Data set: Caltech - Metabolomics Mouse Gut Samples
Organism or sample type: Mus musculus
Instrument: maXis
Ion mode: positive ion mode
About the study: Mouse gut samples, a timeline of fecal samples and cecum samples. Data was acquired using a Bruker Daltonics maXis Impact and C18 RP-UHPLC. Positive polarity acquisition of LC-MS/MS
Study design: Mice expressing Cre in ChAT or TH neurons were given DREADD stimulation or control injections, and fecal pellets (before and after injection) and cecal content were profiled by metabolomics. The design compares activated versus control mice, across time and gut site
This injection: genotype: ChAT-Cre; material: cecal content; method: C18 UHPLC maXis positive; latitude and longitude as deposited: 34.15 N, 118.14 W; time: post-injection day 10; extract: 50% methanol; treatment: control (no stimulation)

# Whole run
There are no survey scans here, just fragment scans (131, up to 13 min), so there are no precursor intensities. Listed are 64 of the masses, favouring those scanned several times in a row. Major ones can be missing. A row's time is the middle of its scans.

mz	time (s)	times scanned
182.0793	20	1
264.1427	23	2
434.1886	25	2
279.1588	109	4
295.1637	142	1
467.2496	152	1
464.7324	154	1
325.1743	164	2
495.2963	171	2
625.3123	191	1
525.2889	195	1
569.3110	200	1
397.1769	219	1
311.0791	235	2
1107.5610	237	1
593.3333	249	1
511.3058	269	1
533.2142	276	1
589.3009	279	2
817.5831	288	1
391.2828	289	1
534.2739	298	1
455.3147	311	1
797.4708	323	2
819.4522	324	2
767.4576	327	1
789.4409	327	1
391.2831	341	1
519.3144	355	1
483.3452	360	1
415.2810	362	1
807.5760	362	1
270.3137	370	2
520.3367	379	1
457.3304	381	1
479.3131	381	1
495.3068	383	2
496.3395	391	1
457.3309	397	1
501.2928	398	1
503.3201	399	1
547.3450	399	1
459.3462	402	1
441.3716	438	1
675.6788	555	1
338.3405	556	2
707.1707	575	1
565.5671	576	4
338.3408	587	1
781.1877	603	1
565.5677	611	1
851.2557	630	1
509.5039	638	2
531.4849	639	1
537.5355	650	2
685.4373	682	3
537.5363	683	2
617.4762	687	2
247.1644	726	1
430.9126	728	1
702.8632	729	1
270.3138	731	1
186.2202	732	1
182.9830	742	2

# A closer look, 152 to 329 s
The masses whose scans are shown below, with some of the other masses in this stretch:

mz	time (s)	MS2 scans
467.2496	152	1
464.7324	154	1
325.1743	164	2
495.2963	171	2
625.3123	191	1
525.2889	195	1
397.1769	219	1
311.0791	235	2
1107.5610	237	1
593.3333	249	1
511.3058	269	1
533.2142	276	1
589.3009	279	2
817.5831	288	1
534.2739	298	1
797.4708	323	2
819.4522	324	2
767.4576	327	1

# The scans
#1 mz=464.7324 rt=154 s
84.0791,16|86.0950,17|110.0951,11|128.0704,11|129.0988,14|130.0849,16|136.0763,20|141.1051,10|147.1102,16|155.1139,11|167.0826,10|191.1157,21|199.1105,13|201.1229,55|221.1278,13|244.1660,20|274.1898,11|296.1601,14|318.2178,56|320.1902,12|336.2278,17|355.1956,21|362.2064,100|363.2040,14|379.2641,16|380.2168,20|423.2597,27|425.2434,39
Fragments with one fitting formula: 128.0704 C6H10NO2+, 110.0951 C7H12N+, 86.0950 C5H12N+, 84.0791 C5H10N+. Formula: undetermined. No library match.

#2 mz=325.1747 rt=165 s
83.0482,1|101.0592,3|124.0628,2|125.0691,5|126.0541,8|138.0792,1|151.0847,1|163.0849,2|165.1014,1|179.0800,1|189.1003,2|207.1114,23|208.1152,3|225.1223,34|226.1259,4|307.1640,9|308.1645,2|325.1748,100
Ion formula probably C16H25N2O5+. This spectrum alone may not be enough to confirm it. Estimated probability 0.66.
Fragment ions: 325.1748: precursor; 307.1640: C16H23N2O4+; 225.1223: C11H17N2O3+; 207.1114: C11H15N2O2+; 189.1003: C11H13N2O+; 163.0849: C9H11N2O+; 126.0541: C6H8NO2+; 125.0691: C6H9N2O+; 101.0592: C5H9O2+

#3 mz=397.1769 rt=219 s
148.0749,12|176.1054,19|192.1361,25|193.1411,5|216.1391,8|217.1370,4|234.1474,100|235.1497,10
C19H29N2O5S+; most likely C19H28N2O5S as [M+H]+. No structure assigned. Estimated probability 0.70. Class: Carboxylic acids and derivatives.
Fragment ions: 234.1474: C14H20NO2+; 216.1391: C11H22NOS+; 192.1361: C12H18NO+; 176.1054: C11H14NO+; 148.0749: C9H10NO+

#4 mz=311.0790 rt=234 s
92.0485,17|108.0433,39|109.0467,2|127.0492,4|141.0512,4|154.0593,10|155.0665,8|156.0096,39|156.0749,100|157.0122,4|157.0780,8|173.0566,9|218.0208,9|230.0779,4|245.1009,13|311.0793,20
Likely Sulfadimethoxine, COc1cc(NS(=O)(=O)c2ccc(N)cc2)nc(OC)n1 (C12H14N4O4S, [M+H]+). Estimated probability 0.79. Class: Benzene and substituted derivatives.
Structure candidates for C12H14N4O4S [M+H]+, most likely first: Sulfadimethoxine, COc1cc(NS(=O)(=O)c2ccc(N)cc2)nc(OC)n1 (0.79); sulphamoprine, COc1cc(OC)nc(NS(=O)(=O)c2ccc(N)cc2)n1 (0.09); Sulfadoxine, COc1ncnc(NS(=O)(=O)c2ccc(N)cc2)c1OC (0.05); none of these (0.07)
Fragment ions: 311.0793: precursor; 245.1009: C12H13N4O2+; 218.0208: C6H8N3O4S+; 156.0749: C6H10N3O2+; 156.0096: C6H6NO2S+; 154.0593: C6H8N3O2+; 108.0433: C6H6NO+; 92.0485: C6H6N+

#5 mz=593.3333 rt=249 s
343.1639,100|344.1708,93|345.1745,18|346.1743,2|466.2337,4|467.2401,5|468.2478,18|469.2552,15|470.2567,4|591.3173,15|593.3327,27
C33H45N4O6+; most likely C33H44N4O6 as [M+H]+. No structure assigned. Estimated probability 0.88. Class: Tetrapyrroles and derivatives.
Structure candidates for C33H44N4O6 [M+H]+, most likely first: CCC1=C(C)C(=O)NC1CC1=NC(=Cc2[nH]c(CC3NC(=O)C(CC)C3C)c(C)c2CCC(=O)O)C(CCC(=O)O)=C1C (in silico) (0.12); CCC=C(C)C(Cc1[nH]c(C=C2N=C(CC3NC(=O)C(C)=C3CC)C(C)=C2CCC(=O)O)c(CCC(=O)O)c1C)NC=O (0.04); none of these (0.84)
Fragment ions: 593.3327: precursor; 469.2552: C28H37O6+; 467.2401: C28H35O6+; 466.2337: C31H32NO3+; 344.1708: C22H22N3O+

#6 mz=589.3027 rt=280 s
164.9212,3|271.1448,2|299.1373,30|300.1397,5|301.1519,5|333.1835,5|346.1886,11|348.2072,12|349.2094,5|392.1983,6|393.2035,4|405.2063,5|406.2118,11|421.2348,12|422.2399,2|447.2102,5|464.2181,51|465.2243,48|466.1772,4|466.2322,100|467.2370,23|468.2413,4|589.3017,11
C33H41N4O6+; most likely C33H40N4O6 as [M+H]+. No structure assigned. Estimated probability 0.86. Class: Tetrapyrroles and derivatives.
Structure candidates for C33H40N4O6 [M+H]+, most likely first: CC=C1C(=CC2=NC(=Cc3[nH]c(CC4NC(=O)C(CC)=C4C)c(C)c3CCC(=O)O)C(CCC(=O)O)=C2C)NC(=O)C1C (in silico) (0.13); none of these (0.87)
Fragment ions: 589.3017: precursor; 465.2243: C28H33O6+; 464.2181: C31H30NO3+; 447.2102: C28H31O5+; 406.2118: C29H28NO+; 392.1983: C28H26NO+; 348.2072: C15H30N3O6+; 346.1886: C22H24N3O+; 333.1835: C23H25O2+; 301.1519: C17H21N2O3+; 299.1373: C17H19N2O3+

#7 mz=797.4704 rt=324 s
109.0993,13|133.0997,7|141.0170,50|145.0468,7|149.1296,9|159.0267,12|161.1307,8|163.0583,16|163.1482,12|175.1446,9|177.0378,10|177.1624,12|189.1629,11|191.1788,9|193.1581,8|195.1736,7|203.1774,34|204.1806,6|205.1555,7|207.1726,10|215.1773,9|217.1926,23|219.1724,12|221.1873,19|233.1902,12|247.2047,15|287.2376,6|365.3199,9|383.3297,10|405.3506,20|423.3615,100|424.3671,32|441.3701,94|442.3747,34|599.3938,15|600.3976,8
Composition C42H69O14+; not identified further. Estimated probability 1.00. Class: Prenol lipids.
Fragment ions: 599.3938: C29H59O12+; 441.3701: C30H49O2+; 405.3506: C23H49O5+; 383.3297: C27H43O+; 247.2047: C17H27O+; 221.1873: C15H25O+; 219.1724: C15H23O+; 217.1926: C16H25+; 215.1773: C16H23+; 207.1726: C14H23O+; 205.1555: C14H21O+; 203.1774: C15H23+; 195.1736: C13H23O+; 193.1581: C13H21O+; 191.1788: C14H23+; 189.1629: C14H21+; 177.1624: C13H21+; 177.0378: C6H9O6+; 163.0583: C6H11O5+; 161.1307: C12H17+; 159.0267: C6H7O5+; 141.0170: C6H5O4+; 133.0997: C10H13+; 109.0993: C8H13+

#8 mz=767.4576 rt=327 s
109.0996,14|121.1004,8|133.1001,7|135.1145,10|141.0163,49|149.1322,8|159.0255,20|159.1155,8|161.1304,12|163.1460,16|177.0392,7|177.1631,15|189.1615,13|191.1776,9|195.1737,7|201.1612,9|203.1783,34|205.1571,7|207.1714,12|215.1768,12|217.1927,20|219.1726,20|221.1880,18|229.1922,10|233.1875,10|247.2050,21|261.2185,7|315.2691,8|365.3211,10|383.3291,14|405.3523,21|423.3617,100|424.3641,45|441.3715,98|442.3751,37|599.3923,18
Composition C41H67O13+; not identified further. Estimated probability 0.99.
Fragment ions: 441.3715: C30H49O2+; 405.3523: C23H49O5+; 383.3291: C27H43O+; 261.2185: C18H29O+; 233.1875: C16H25O+; 229.1922: C17H25+; 221.1880: C15H25O+; 219.1726: C15H23O+; 217.1927: C16H25+; 215.1768: C16H23+; 207.1714: C14H23O+; 205.1571: C14H21O+; 203.1783: C15H23+; 201.1612: C15H21+; 195.1737: C13H23O+; 191.1776: C14H23+; 189.1615: C14H21+; 177.1631: C13H21+; 163.1460: C12H19+; 161.1304: C12H17+; 159.1155: C12H15+; 141.0163: C6H5O4+; 135.1145: C10H15+; 133.1001: C10H13+; 121.1004: C9H13+; 109.0996: C8H13+

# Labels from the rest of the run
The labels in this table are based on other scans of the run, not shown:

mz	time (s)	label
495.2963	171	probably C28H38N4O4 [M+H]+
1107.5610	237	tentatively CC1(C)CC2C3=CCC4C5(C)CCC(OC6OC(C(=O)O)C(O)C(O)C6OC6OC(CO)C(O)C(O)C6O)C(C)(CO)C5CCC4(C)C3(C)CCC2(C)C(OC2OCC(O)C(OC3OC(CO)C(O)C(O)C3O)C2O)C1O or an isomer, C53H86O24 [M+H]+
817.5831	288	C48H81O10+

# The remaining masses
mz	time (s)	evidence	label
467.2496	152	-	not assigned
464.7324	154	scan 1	not assigned
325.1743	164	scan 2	tentatively C16H25N2O5+
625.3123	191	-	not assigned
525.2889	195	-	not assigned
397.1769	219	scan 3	probably C19H28N2O5S [M+H]+
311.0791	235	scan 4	likely Sulfadimethoxine, C12H14N4O4S [M+H]+, often an added standard
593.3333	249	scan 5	probably C33H44N4O6 [M+H]+
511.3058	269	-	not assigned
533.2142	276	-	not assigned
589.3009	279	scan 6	probably C33H40N4O6 [M+H]+
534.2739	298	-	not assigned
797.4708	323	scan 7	C42H69O14+
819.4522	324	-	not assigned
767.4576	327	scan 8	C41H67O13+